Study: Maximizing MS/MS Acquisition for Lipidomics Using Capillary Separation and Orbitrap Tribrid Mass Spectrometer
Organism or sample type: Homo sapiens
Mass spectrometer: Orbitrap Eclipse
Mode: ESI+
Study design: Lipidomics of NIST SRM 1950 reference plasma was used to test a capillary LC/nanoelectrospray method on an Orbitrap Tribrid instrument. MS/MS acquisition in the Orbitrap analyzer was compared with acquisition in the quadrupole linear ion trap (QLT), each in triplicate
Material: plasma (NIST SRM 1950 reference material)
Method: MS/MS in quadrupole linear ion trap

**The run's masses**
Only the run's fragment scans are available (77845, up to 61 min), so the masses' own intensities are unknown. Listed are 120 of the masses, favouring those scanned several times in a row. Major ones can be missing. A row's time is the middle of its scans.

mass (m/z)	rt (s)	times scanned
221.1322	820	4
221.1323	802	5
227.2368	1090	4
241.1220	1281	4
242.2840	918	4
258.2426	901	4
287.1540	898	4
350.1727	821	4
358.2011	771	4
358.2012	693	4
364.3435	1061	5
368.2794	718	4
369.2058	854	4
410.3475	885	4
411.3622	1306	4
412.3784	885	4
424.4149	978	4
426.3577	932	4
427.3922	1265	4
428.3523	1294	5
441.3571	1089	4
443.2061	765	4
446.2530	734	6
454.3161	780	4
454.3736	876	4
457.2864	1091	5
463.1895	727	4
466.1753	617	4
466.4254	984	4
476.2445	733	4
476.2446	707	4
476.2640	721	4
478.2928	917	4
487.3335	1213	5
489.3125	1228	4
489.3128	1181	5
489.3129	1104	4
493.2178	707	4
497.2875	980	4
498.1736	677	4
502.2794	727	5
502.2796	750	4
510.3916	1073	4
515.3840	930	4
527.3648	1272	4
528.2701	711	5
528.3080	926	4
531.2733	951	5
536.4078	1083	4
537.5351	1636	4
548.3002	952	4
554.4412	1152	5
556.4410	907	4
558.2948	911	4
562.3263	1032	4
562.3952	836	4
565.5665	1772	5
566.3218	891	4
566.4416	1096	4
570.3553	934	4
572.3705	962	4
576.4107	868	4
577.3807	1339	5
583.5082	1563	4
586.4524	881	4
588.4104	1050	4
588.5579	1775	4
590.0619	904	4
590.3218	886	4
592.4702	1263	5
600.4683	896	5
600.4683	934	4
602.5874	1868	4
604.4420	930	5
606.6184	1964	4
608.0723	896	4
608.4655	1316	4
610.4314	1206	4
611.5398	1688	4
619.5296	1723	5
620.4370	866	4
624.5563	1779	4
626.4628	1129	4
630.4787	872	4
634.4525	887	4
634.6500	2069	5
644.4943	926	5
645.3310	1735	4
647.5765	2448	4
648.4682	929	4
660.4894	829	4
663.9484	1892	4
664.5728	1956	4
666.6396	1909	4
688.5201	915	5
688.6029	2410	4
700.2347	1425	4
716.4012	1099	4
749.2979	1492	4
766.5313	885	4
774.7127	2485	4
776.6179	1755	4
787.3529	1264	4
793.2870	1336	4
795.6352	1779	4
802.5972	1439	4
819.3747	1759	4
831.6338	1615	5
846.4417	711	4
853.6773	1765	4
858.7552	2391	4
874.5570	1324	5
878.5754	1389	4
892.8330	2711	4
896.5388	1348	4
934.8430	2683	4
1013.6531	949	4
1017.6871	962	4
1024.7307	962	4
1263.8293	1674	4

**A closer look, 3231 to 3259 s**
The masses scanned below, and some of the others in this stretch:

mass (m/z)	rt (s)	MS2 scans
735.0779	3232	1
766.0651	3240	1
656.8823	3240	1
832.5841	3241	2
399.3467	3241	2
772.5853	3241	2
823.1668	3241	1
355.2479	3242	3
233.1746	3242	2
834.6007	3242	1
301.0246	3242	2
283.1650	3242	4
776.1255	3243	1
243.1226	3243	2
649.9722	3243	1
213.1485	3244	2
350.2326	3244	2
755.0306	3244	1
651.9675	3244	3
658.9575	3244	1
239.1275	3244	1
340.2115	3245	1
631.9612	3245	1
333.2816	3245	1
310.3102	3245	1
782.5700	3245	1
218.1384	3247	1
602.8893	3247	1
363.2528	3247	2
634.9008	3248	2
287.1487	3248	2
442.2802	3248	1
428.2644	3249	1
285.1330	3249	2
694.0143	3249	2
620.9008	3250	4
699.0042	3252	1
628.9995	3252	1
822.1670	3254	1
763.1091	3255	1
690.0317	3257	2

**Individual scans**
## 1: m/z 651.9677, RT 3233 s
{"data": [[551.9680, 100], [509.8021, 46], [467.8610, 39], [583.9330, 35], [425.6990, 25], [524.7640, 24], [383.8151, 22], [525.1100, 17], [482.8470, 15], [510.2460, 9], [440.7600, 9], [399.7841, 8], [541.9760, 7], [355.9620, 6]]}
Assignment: Reads as inorganic or metal-containing ion.

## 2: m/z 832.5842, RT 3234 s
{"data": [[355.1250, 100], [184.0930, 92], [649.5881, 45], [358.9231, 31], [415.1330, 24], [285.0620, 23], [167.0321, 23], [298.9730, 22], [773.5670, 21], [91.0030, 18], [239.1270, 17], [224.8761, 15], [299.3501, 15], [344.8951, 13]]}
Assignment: Tentative composition C48H83NO8P+. This scan alone may not settle the call.

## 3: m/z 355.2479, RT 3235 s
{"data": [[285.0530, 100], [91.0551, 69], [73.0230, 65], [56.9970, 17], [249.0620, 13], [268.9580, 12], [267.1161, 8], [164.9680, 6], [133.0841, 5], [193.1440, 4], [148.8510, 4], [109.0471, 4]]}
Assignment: Tentative composition C20H35O5+. Some main peaks are unassigned, so the spectrum may be mixed.

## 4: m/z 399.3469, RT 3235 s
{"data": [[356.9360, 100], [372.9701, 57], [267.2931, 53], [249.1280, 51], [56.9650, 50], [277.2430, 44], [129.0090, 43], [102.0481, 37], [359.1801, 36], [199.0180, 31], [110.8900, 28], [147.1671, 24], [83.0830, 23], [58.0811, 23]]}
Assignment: Tentative composition C24H47O4+. Some main peaks are unassigned, so the spectrum may be mixed.

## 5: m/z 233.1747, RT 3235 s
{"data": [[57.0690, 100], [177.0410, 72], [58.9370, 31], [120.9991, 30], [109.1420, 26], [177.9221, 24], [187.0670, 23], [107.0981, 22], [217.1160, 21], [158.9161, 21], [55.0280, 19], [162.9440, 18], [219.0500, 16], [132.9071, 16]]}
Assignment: Tentative composition C12H25O4+.

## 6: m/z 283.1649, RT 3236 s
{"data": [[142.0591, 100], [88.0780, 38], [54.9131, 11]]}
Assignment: Tentative composition C14H23N2O4+. This scan alone may not settle the call. Some main peaks are unassigned, so the spectrum may be mixed.

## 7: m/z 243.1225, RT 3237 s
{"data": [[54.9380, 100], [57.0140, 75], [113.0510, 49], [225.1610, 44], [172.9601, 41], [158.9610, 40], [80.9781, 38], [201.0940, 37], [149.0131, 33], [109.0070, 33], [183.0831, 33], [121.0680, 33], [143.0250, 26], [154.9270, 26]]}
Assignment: Tentative composition C12H19O5+. This ion alone may not settle the call. Some main peaks are unassigned, so the spectrum may be mixed.

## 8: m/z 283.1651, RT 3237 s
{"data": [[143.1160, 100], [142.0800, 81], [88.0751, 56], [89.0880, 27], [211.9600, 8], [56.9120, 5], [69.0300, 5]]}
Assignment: Tentative composition C14H23N2O4+. This scan alone may not settle the call. Some main peaks are unassigned, so the spectrum may be mixed.

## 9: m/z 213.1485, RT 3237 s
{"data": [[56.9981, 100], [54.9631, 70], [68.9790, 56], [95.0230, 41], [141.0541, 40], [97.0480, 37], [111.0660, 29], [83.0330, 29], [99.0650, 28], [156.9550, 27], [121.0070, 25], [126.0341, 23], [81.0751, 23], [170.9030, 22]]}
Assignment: Tentative composition C12H21O3+. Some main peaks are unassigned, so the spectrum may be mixed.

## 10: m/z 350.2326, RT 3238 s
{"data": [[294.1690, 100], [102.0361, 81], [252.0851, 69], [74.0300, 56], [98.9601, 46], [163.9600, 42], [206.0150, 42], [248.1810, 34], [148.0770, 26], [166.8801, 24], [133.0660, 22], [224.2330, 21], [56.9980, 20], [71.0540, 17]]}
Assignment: Tentative composition C20H32NO4+. Some main peaks are unassigned, so the spectrum may be mixed.

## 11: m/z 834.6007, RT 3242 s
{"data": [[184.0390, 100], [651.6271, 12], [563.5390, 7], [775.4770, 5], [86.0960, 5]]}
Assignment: C48H85NO8P+; most likely C48H84NO8P as [M+H]+. No structure assigned. Likely class: Glycerophospholipids. This scan alone may not settle the call.
Annotated peaks:
86.0960 C5H12N+
184.0390 C11H6NO2+
563.5390 C37H71O3+

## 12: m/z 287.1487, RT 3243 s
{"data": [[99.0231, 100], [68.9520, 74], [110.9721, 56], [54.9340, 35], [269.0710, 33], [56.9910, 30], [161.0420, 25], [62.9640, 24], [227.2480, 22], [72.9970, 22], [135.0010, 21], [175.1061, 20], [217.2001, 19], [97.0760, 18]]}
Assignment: Not annotated.

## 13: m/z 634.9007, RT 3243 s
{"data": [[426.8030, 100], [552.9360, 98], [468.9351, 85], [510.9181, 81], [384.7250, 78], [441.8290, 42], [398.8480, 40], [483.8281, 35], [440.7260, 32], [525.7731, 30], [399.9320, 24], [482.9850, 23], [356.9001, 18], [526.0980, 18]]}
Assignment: Reads as inorganic or metal-containing ion.

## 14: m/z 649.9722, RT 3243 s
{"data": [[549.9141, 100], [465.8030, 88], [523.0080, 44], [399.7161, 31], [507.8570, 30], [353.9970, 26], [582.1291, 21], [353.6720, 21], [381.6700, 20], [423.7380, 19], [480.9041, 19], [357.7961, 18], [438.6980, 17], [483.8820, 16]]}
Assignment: Reads as inorganic or metal-containing ion.

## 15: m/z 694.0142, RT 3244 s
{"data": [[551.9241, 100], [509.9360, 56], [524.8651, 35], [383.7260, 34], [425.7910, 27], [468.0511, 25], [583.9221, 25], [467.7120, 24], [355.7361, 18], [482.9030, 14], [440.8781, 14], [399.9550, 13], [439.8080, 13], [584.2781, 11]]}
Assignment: Reads as inorganic or metal-containing ion.

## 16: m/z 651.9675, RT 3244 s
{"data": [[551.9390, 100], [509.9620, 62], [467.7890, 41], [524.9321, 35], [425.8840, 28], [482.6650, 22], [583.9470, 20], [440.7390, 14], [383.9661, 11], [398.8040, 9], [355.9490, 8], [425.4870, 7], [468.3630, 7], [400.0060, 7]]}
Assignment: Reads as inorganic or metal-containing ion.

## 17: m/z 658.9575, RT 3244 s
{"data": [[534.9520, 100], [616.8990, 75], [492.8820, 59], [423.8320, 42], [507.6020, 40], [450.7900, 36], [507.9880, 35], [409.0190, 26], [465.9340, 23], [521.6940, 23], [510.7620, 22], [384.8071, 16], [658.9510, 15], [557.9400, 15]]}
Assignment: Reads as inorganic or metal-containing ion.

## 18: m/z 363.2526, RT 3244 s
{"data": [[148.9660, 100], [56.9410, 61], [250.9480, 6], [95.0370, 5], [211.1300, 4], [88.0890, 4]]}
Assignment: Tentative composition C22H35O4+. This scan alone may not settle the call. Some main peaks are unassigned, so the spectrum may be mixed.

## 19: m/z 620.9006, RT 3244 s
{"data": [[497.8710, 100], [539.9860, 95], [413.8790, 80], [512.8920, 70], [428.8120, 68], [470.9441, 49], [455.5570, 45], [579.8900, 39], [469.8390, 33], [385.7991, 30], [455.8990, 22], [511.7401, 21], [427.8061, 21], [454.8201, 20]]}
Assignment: Reads as inorganic or metal-containing ion.

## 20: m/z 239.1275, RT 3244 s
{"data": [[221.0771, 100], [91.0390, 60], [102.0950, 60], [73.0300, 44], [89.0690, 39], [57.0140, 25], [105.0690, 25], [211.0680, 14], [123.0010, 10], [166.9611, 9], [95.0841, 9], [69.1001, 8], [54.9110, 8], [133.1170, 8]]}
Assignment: Tentative composition C13H19O4+. This ion alone may not settle the call.

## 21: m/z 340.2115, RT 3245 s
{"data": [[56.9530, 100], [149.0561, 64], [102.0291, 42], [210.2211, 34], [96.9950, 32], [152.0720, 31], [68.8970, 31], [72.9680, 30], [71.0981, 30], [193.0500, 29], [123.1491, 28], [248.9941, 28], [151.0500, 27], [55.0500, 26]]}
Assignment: Tentative composition C18H30NO5+.

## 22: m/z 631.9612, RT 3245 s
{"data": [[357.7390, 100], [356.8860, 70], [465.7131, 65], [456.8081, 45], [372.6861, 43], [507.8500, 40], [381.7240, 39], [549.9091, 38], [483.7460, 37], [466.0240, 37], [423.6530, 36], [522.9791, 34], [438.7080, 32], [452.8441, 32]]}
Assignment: Reads as inorganic or metal-containing ion.

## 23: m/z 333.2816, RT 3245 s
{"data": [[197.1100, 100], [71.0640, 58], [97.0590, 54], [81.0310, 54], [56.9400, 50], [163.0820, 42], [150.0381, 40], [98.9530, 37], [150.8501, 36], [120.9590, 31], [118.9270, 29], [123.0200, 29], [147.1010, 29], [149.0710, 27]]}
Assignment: No confident match or formula.

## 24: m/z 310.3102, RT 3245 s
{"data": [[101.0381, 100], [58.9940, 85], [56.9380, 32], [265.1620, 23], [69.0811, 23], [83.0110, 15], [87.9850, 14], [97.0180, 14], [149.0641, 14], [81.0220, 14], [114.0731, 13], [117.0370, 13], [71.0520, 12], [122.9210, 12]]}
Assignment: Tentative composition C20H40NO+. Some main peaks are unassigned, so the spectrum may be mixed.

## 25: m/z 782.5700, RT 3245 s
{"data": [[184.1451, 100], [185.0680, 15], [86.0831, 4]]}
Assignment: Probably PC 36:4, C44H80NO8P, as [M+H]+.
Annotated peaks:
185.0680 C8H11NO4+•

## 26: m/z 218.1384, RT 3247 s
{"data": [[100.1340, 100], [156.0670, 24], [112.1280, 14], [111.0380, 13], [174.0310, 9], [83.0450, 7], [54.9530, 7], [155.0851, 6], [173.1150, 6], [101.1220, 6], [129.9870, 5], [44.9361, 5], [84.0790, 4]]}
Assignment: Tentative composition C10H20NO4+. Some main peaks are unassigned, so the spectrum may be mixed.

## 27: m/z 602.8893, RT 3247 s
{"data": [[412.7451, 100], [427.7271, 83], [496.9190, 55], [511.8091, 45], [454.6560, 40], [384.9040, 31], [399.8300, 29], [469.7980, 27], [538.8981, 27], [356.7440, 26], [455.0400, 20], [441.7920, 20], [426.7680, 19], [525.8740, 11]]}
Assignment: Reads as inorganic or metal-containing ion.

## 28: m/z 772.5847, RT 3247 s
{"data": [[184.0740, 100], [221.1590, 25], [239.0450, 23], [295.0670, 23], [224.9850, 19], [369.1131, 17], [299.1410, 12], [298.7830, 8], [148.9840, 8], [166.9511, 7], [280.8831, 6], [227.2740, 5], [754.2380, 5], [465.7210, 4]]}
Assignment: Tentative composition C43H83NO8P+.

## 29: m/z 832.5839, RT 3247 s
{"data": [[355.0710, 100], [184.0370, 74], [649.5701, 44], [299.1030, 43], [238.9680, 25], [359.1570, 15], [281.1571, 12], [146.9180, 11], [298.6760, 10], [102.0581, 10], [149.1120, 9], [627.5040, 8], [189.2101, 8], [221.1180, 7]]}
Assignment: Tentatively the lipid PC 40:7 (C48H82NO8P, [M+H]+). This scan alone may not settle the call.
Annotated peaks:
184.0370 C4H11NO5P+
299.1030 C14H20O5P+
355.0710 C19H16O5P+

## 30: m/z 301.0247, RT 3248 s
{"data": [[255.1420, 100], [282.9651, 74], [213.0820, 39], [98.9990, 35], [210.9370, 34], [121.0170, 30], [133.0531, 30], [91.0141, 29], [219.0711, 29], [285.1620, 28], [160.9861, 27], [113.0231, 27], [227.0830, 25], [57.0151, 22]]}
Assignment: Unknown.

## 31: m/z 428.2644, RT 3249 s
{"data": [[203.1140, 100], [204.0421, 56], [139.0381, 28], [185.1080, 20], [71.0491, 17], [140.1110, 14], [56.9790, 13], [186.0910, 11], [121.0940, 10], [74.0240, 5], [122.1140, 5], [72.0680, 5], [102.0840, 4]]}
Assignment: Unassigned.

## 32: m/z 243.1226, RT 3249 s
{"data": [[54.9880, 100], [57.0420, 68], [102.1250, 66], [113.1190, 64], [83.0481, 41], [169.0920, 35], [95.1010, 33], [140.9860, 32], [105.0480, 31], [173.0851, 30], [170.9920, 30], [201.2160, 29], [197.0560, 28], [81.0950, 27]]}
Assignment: Tentative composition C12H19O5+. This ion alone may not settle the call. Some main peaks are unassigned, so the spectrum may be mixed.

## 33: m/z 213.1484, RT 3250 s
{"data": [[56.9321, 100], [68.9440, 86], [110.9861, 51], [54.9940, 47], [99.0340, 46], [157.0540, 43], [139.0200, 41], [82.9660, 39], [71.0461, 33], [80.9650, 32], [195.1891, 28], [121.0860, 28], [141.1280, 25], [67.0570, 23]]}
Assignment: Tentative composition C12H21O3+. Some main peaks are unassigned, so the spectrum may be mixed.

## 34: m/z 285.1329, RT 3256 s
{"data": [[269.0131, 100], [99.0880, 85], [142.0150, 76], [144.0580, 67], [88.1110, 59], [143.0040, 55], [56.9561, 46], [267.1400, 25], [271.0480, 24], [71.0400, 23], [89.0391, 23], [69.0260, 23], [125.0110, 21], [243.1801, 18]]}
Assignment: Not annotated.

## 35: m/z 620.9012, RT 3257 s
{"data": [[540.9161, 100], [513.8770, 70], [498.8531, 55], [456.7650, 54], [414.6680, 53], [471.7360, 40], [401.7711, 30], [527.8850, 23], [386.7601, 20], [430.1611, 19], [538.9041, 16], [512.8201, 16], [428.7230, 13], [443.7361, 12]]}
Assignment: Reads as inorganic or metal-containing ion.

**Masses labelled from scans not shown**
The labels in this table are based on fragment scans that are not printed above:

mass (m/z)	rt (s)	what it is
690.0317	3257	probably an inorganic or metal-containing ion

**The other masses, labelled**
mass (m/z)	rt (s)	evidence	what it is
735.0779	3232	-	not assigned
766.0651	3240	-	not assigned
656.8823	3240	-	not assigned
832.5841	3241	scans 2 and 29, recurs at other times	tentatively PC 40:7, C48H82NO8P [M+H]+ (perhaps background, or a peak's tail)
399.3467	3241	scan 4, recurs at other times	tentatively C24H47O4+ (the spectrum may be mixed) (perhaps background, or a peak's tail)
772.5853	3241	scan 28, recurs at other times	tentatively C43H83NO8P+ (perhaps background, or a peak's tail)
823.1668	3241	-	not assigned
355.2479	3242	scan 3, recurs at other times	tentatively C20H35O5+ (the spectrum may be mixed) (perhaps background, or a peak's tail)
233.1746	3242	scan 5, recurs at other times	tentatively C12H25O4+ (perhaps background, or a peak's tail)
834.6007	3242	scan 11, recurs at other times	probably C48H84NO8P [M+H]+ (perhaps background, or a peak's tail)
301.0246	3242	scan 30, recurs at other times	not assigned (perhaps background, or a peak's tail)
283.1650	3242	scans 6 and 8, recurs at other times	tentatively C14H23N2O4+ (the spectrum may be mixed) (perhaps background, or a peak's tail)
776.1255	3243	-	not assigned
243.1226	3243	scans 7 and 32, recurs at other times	tentatively C12H19O5+ (the spectrum may be mixed) (perhaps background, or a peak's tail)
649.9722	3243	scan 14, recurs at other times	probably an inorganic or metal-containing ion (perhaps background, or a peak's tail)
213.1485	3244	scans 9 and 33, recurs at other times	tentatively C12H21O3+ (the spectrum may be mixed) (perhaps background, or a peak's tail)
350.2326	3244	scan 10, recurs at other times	tentatively C20H32NO4+ (the spectrum may be mixed) (perhaps background, or a peak's tail)
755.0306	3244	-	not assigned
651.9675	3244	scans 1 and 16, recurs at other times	probably an inorganic or metal-containing ion (perhaps background, or a peak's tail)
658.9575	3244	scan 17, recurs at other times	probably an inorganic or metal-containing ion (perhaps background, or a peak's tail)
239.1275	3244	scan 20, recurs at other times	tentatively C13H19O4+ (perhaps background, or a peak's tail)
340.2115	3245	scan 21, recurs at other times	tentatively C18H30NO5+ (perhaps background, or a peak's tail)
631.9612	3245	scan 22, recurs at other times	probably an inorganic or metal-containing ion (perhaps background, or a peak's tail)
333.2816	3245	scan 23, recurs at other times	not assigned (perhaps background, or a peak's tail)
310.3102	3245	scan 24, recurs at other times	tentatively C20H40NO+ (the spectrum may be mixed) (perhaps background, or a peak's tail)
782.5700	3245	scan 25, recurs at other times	likely PC 36:4, C44H80NO8P [M+H]+ (perhaps background, or a peak's tail)
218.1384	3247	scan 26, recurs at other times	tentatively C10H20NO4+ (the spectrum may be mixed) (perhaps background, or a peak's tail)
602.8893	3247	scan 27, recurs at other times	probably an inorganic or metal-containing ion (perhaps background, or a peak's tail)
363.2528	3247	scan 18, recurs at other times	tentatively C22H35O4+ (the spectrum may be mixed) (perhaps background, or a peak's tail)
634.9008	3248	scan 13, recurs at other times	probably an inorganic or metal-containing ion (perhaps background, or a peak's tail)
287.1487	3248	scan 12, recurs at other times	not assigned (perhaps background, or a peak's tail)
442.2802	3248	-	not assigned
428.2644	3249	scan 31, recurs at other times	not assigned (perhaps background, or a peak's tail)
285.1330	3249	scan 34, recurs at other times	not assigned (perhaps background, or a peak's tail)
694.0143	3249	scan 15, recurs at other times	probably an inorganic or metal-containing ion (perhaps background, or a peak's tail)
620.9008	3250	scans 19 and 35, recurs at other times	probably an inorganic or metal-containing ion (perhaps background, or a peak's tail)
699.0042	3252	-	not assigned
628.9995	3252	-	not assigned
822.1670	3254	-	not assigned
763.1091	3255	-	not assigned